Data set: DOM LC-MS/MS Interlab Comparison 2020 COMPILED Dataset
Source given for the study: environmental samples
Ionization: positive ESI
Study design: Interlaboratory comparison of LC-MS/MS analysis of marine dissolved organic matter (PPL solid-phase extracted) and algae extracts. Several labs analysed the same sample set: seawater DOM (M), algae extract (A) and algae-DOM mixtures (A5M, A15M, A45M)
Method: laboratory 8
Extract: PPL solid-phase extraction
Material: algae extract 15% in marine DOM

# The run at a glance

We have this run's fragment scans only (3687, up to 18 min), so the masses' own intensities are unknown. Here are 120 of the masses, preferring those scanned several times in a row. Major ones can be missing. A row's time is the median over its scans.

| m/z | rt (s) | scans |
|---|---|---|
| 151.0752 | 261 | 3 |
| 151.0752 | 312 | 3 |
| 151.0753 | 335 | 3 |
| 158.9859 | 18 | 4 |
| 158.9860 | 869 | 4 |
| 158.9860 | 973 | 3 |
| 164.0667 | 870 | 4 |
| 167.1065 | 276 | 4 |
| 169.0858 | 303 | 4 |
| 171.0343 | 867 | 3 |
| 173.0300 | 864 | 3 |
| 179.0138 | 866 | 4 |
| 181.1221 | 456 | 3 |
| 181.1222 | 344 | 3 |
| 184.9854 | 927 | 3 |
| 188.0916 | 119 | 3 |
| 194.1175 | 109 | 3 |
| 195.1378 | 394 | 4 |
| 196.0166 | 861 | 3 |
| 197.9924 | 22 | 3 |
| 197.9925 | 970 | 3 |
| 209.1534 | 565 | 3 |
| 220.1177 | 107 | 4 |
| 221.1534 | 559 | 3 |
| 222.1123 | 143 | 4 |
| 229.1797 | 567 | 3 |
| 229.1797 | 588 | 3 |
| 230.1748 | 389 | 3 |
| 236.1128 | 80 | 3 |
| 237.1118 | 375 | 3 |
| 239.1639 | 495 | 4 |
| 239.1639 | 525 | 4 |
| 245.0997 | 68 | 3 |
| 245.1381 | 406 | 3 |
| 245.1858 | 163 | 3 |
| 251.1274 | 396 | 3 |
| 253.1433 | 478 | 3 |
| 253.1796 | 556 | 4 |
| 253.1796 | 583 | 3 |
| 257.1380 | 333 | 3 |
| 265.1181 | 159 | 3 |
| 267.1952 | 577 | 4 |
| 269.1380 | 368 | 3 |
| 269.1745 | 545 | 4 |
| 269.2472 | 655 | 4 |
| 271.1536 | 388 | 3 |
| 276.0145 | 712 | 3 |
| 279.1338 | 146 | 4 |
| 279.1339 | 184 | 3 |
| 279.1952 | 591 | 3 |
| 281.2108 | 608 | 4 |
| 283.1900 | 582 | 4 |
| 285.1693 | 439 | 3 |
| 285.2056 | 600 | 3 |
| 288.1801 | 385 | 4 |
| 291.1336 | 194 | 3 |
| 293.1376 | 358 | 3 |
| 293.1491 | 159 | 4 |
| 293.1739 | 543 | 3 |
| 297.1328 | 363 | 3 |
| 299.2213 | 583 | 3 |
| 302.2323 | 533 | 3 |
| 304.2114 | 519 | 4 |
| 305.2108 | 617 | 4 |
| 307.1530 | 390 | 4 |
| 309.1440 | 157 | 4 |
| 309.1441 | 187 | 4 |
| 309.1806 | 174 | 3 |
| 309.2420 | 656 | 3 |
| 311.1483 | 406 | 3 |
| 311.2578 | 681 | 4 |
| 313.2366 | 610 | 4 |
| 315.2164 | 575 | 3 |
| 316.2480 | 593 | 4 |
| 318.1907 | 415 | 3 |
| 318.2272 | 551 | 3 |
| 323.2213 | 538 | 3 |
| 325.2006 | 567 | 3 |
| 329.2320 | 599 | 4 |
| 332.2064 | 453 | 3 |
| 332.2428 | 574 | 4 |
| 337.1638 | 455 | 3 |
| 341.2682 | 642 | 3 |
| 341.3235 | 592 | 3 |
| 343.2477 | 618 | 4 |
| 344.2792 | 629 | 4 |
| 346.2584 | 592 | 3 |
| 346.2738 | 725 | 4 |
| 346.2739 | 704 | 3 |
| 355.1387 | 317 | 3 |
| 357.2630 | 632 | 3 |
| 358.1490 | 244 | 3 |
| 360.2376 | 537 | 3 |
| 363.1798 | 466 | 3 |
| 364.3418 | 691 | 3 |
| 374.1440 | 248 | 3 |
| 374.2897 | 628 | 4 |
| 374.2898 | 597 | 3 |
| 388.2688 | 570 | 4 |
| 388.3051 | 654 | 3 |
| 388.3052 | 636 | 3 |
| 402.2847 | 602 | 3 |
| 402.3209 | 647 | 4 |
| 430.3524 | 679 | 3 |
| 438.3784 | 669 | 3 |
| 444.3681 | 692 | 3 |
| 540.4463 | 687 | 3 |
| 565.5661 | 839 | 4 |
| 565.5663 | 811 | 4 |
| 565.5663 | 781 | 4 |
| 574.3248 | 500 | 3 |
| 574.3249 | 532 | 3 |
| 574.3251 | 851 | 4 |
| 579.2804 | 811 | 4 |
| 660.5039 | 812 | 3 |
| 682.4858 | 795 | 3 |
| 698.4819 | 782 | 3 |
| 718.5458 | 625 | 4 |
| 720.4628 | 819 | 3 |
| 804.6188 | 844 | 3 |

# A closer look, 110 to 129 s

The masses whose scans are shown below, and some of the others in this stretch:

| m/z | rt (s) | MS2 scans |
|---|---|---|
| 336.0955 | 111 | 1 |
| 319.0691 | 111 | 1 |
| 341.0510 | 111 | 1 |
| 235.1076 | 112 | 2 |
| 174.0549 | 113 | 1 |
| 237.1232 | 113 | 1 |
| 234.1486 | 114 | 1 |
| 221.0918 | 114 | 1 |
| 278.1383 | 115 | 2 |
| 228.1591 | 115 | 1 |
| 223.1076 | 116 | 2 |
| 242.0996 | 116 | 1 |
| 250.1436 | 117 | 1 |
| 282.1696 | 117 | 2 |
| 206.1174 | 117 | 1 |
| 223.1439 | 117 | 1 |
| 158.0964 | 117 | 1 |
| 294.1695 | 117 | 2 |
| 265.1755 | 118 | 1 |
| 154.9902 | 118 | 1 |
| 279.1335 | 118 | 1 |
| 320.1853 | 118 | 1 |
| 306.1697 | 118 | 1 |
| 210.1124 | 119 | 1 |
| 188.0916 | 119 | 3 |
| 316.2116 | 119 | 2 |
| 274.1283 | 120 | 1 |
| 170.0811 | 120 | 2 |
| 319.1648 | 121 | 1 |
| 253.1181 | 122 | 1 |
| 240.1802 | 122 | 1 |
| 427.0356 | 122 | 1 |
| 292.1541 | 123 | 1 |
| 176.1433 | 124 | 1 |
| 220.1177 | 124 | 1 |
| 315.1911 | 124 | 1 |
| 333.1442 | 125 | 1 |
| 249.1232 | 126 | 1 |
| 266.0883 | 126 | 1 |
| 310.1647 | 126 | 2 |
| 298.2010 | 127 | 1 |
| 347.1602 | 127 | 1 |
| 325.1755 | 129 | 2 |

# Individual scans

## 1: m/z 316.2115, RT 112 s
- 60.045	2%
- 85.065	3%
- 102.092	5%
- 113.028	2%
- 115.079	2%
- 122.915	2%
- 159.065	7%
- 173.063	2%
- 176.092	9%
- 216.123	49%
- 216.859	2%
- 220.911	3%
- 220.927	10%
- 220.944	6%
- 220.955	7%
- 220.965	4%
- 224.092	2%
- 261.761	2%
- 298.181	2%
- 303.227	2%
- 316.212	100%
Likely formula C16H29NO5 ([M+H]+, ion C16H30NO5+). (p = 0.84).
Assigned peaks: 316.212 = C16H30NO5+ (precursor); 216.123 = C10H18NO4+; 176.092 = C7H14NO4+; 159.065 = C7H11O4+; 102.092 = C5H12NO+; 85.065 = C5H9O+; 60.045 = C2H6NO+
Structure candidates for C16H29NO5 [M+H]+, most likely first: COC(=O)CCC(=O)OCCN1C(C)(C)CC(O)CC1(C)C (0.14); C=C(CC(=O)OC)OOCCN1C(C)(C)CC(O)CC1(C)C (0.10); other (0.76)

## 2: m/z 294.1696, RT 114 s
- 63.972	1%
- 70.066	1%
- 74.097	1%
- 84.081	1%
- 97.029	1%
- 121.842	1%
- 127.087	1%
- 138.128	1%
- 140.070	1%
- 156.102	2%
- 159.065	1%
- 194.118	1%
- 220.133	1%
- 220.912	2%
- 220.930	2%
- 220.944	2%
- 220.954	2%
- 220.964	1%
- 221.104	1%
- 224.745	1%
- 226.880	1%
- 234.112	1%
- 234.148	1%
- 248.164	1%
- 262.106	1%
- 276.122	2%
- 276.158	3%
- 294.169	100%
Best ion formula, uncertain: C16H24NO4+.

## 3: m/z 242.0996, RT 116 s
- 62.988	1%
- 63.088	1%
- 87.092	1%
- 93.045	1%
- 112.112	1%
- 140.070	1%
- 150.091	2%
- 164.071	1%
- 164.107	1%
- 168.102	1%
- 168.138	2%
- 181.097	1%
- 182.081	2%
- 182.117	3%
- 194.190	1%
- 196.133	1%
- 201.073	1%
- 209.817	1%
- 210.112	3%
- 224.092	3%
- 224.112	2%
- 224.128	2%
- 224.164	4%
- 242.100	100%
Ion formula C9H17NNaO5+; adduct and structure open. Another ion of the same compound would help confirm this.

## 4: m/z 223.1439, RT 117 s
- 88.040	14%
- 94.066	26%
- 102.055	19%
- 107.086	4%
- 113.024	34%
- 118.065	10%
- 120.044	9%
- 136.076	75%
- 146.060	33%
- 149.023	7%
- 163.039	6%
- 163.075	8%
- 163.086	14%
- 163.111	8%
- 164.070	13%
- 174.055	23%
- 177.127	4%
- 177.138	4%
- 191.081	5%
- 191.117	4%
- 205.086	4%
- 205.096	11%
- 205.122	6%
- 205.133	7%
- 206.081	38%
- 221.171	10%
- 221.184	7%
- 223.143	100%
Ion formula C12H19N2O2+; adduct and structure open. (p = 0.99).
Assigned peaks: 223.143 = C12H19N2O2+ (precursor); 205.133 = C12H17N2O+; 177.138 = C11H17N2+; 164.070 = C9H10NO2+; 163.111 = C11H15O+; 163.086 = C9H11N2O+; 163.075 = C10H11O2+; 146.060 = C9H8NO+; 136.076 = C8H10NO+; 120.044 = C7H6NO+; 118.065 = C8H8N+; 107.086 = C8H11+; 102.055 = C4H8NO2+; 94.066 = C6H8N+; 88.040 = C3H6NO2+

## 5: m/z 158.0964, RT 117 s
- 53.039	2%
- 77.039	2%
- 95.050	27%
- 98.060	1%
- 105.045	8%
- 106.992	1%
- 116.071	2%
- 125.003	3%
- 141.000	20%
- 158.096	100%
Low-mass fragments fit 77.039 C6H5+.

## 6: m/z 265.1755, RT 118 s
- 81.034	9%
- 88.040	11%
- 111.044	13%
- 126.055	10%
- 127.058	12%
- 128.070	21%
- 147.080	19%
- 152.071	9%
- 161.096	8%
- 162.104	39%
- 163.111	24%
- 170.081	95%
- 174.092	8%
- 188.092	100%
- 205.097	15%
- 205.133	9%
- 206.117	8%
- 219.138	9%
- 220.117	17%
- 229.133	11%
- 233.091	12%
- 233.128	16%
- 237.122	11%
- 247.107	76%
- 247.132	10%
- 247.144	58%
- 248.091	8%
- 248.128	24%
Best ion formula, uncertain: C11H25N2O5+.

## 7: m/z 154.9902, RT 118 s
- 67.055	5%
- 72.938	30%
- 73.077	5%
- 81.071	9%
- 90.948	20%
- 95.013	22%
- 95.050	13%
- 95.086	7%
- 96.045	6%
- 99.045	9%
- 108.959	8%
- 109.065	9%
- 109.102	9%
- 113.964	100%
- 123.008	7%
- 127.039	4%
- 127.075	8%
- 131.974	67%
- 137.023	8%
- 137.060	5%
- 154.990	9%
Likely iron adduct ion: FeC4H7N2O+. (p = 0.96)

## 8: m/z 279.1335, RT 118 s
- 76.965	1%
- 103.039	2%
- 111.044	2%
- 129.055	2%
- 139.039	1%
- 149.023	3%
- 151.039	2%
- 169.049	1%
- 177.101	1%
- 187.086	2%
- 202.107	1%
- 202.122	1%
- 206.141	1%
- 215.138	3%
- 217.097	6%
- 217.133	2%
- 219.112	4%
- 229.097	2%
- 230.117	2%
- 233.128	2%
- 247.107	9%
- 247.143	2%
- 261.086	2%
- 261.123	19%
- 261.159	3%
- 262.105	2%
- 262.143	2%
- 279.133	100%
Best ion formula, uncertain: C14H19N2O4+. (p = 0.60).
Assigned peaks: 279.133 = C14H19N2O4+ (precursor); 261.123 = C14H17N2O3+; 247.107 = C13H15N2O3+; 233.128 = C13H17N2O2+; 229.097 = C13H13N2O2+; 217.133 = C13H17N2O+; 217.097 = C12H13N2O2+; 202.122 = C13H16NO+; 187.086 = C11H11N2O+; 151.039 = C8H7O3+; 149.023 = C8H5O3+; 139.039 = C7H7O3+; 129.055 = C6H9O3+; 111.044 = C6H7O2+; 103.039 = C4H7O3+

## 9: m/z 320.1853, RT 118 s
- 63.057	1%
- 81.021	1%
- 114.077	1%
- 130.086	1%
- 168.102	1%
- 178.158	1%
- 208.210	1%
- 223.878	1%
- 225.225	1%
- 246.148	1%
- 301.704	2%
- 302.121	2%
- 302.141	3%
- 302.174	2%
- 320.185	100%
Best ion formula, uncertain: C18H26NO4+.

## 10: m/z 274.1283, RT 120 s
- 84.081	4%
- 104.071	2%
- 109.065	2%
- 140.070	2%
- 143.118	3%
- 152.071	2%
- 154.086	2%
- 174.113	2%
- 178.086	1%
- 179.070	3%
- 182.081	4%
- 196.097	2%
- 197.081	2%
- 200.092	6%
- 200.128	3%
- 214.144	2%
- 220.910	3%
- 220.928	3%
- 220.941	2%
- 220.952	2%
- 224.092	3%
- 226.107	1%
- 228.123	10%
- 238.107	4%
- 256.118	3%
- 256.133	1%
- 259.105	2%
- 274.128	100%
Likely formula C12H19NO6 ([M+H]+, ion C12H20NO6+). (p = 0.82).
Assigned peaks: 274.128 = C12H20NO6+ (precursor); 259.105 = C11H17NO6+•; 256.118 = C12H18NO5+; 238.107 = C12H16NO4+; 228.123 = C11H18NO4+; 226.107 = C11H16NO4+; 224.092 = C11H14NO4+; 200.128 = C10H18NO3+; 200.092 = C9H14NO4+; 197.081 = C10H13O4+; 196.097 = C10H14NO3+; 182.081 = C9H12NO3+; 179.070 = C10H11O3+; 178.086 = C10H12NO2+; 174.113 = C8H16NO3+; 154.086 = C8H12NO2+; 152.071 = C8H10NO2+; 140.070 = C7H10NO2+; 109.065 = C7H9O+; 104.071 = C4H10NO2+; 84.081 = C5H10N+

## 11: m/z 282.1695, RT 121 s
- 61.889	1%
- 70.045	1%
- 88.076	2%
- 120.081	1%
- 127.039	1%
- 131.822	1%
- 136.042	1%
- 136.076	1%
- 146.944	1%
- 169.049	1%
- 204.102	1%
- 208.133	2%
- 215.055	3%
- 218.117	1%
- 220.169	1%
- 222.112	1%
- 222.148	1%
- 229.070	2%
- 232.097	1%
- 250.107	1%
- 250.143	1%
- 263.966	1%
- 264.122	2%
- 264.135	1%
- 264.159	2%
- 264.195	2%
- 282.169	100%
Best ion formula, uncertain: C15H24NO4+.

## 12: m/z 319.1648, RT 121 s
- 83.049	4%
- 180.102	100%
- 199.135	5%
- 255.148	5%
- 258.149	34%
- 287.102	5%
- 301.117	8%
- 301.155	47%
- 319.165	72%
Likely formula C17H22N2O4 ([M+H]+, ion C17H23N2O4+). (p = 0.86). Likely class: Pyrroles.
Assigned peaks: 319.165 = C17H23N2O4+ (precursor); 301.155 = C17H21N2O3+; 258.149 = C16H20NO2+; 180.102 = C10H14NO2+; 83.049 = C5H7O+
Structure candidates for C17H22N2O4 [M+H]+, most likely first: Cc1c(C(=O)O)[nH]c(C(C)(C)c2[nH]c(C(=O)O)c(C)c2C)c1C (0.15); other (0.85)

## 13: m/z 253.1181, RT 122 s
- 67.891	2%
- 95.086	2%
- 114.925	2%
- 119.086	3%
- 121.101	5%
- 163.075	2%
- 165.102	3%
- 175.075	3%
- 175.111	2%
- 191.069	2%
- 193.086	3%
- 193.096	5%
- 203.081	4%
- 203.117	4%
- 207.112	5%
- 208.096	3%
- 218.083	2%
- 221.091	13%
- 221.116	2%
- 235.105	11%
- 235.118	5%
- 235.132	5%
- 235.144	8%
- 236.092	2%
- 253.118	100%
Ion formula C12H17N2O4+; adduct and structure open. This scan alone may not settle the call.

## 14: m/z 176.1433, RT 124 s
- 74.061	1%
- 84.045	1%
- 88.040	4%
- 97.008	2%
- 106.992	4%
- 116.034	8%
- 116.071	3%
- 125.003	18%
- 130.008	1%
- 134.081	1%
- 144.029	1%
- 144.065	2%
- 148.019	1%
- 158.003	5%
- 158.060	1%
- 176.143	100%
Best ion formula, uncertain: C12H18N+. Another ion of the same compound would help confirm this.

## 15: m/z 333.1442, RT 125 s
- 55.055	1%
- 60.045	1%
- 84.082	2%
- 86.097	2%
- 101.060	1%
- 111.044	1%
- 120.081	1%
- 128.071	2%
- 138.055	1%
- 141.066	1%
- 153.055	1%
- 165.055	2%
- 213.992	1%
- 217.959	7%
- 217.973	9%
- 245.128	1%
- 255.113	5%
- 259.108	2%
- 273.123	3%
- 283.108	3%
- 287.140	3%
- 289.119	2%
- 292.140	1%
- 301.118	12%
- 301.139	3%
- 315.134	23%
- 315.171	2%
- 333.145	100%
Best ion formula, uncertain: C17H21N2O5+. (p = 0.65).
Assigned peaks: 333.145 = C17H21N2O5+ (precursor); 315.134 = C17H19N2O4+; 301.118 = C16H17N2O4+; 289.119 = C15H17N2O4+; 287.140 = C16H19N2O3+; 283.108 = C16H15N2O3+; 273.123 = C15H17N2O3+; 259.108 = C14H15N2O3+; 255.113 = C15H15N2O2+; 245.128 = C14H17N2O2+; 165.055 = C9H9O3+; 153.055 = C8H9O3+; 141.066 = C6H9N2O2+; 138.055 = C7H8NO2+; 128.071 = C6H10NO2+; 120.081 = C8H10N+; 111.044 = C6H7O2+; 101.060 = C5H9O2+; 86.097 = C5H12N+; 84.082 = C5H10N+; 60.045 = C2H6NO+; 55.055 = C4H7+

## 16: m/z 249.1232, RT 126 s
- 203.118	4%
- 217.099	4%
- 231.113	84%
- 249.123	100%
Ion formula C13H17N2O3+; adduct and structure open. (p = 1.00).
Assigned peaks: 249.123 = C13H17N2O3+ (precursor); 231.113 = C13H15N2O2+; 203.118 = C12H15N2O+

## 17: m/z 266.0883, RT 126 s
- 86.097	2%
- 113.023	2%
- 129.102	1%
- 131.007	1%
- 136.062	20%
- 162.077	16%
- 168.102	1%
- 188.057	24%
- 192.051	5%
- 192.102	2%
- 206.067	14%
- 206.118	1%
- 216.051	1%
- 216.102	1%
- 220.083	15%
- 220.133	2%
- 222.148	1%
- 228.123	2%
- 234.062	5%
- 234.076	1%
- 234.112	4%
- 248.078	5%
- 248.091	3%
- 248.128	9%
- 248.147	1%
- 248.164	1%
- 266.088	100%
Likely formula C10H11N5O4 ([M+H]+, ion C10H12N5O4+). (p = 0.88).
Assigned peaks: 266.088 = C10H12N5O4+ (precursor); 248.078 = C10H10N5O3+; 234.062 = C9H8N5O3+; 220.083 = C9H10N5O2+; 216.051 = C9H6N5O2+; 206.067 = C8H8N5O2+; 192.051 = C7H6N5O2+; 188.057 = C8H6N5O+; 162.077 = C7H8N5+; 136.062 = C5H6N5+; 113.023 = C5H5O3+

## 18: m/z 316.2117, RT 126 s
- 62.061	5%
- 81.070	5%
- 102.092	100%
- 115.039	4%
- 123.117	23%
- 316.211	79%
Likely formula C16H29NO5 ([M+H]+, ion C16H30NO5+). (p = 0.91). Likely class: Fatty Acyls.
Assigned peaks: 316.211 = C16H30NO5+ (precursor); 123.117 = C9H15+; 115.039 = C5H7O3+; 102.092 = C5H12NO+; 81.070 = C6H9+; 62.061 = C2H8NO+
Structure candidates for C16H29NO5 [M+H]+, most likely first: COC(=O)CCC(=O)OCCN1C(C)(C)CC(O)CC1(C)C (0.06); CC1(C)CC(OC(=O)CCCC(=O)O)CC(C)(C)N1CCO (in silico) (0.03); COC(=O)CCC(=O)OC1CC(C)(C)N(CCO)C(C)(C)C1 (in silico) (0.03); other (0.88)

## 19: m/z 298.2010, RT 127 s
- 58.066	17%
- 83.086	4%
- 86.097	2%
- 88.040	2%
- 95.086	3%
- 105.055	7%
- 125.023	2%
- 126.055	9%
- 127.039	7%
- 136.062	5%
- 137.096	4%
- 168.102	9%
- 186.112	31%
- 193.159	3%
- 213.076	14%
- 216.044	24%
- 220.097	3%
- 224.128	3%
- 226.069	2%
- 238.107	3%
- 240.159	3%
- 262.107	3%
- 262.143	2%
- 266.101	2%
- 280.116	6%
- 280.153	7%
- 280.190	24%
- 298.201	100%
Ion formula C16H28NO4+; adduct and structure open. (p = 0.99).
Assigned peaks: 298.201 = C16H28NO4+ (precursor); 280.190 = C16H26NO3+; 240.159 = C13H22NO3+; 224.128 = C12H18NO3+; 193.159 = C13H21O+; 186.112 = C9H16NO3+; 168.102 = C9H14NO2+; 137.096 = C9H13O+; 127.039 = C6H7O3+; 126.055 = C6H8NO2+; 125.023 = C6H5O3+; 105.055 = C4H9O3+; 95.086 = C7H11+; 88.040 = C3H6NO2+; 86.097 = C5H12N+; 83.086 = C6H11+; 58.066 = C3H8N+

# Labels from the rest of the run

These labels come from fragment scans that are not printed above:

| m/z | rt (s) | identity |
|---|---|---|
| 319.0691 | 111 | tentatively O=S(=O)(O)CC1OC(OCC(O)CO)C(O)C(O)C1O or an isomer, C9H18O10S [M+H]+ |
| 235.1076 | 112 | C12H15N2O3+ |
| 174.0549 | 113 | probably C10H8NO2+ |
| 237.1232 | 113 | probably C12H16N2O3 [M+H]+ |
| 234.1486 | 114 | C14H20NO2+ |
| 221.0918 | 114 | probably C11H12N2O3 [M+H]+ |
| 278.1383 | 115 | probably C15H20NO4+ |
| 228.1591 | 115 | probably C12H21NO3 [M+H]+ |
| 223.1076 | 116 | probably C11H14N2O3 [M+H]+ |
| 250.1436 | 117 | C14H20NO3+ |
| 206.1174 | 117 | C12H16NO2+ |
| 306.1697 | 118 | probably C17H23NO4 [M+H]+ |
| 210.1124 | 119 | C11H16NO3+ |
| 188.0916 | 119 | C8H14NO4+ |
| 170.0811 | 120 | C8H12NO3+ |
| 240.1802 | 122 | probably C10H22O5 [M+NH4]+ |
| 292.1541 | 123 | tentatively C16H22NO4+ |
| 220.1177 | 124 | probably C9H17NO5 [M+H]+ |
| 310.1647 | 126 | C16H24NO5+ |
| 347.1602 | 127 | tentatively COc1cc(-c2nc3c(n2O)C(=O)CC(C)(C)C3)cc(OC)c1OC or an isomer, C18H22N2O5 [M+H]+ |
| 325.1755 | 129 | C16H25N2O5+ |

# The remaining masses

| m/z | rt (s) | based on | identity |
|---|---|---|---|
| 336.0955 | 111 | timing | probably [M+NH4]+ of the molecule that gives 319.0691 (tentatively O=S(=O)(O)CC1OC(OCC(O)CO)C(O)C(O)C1O or an isomer) |
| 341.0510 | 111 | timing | probably [M+Na]+ of the molecule that gives 319.0691 (tentatively O=S(=O)(O)CC1OC(OCC(O)CO)C(O)C(O)C1O or an isomer) |
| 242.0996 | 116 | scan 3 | probably C9H17NNaO5+ |
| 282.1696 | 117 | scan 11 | tentatively C15H24NO4+ |
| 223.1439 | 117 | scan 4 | C12H19N2O2+ |
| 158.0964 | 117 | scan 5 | unknown |
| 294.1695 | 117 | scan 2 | tentatively C16H24NO4+ |
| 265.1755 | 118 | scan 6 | tentatively C11H25N2O5+ |
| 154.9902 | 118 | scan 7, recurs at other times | probably an iron adduct ion (perhaps background, or a peak's tail) |
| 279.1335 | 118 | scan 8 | tentatively C14H19N2O4+ |
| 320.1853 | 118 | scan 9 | tentatively C18H26NO4+ |
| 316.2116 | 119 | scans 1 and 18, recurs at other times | probably C16H29NO5 [M+H]+ (perhaps background, or a peak's tail) |
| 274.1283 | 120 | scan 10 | probably C12H19NO6 [M+H]+ |
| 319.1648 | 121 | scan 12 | probably C17H22N2O4 [M+H]+ |
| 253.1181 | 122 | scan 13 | probably C12H17N2O4+ |
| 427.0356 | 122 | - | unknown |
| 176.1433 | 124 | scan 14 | tentatively C12H18N+ |
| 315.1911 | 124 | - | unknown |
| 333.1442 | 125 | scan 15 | tentatively C17H21N2O5+ |
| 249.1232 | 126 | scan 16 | C13H17N2O3+ |
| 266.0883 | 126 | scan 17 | probably C10H11N5O4 [M+H]+ |
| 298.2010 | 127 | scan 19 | C16H28NO4+ |

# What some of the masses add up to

- At 111 s, 3 masses probably come from one molecule, tentatively O=S(=O)(O)CC1OC(OCC(O)CO)C(O)C(O)C1O or an isomer (C9H18O10S): 319.0691 [M+H]+, 341.0510 [M+Na]+ and 336.0955 [M+NH4]+.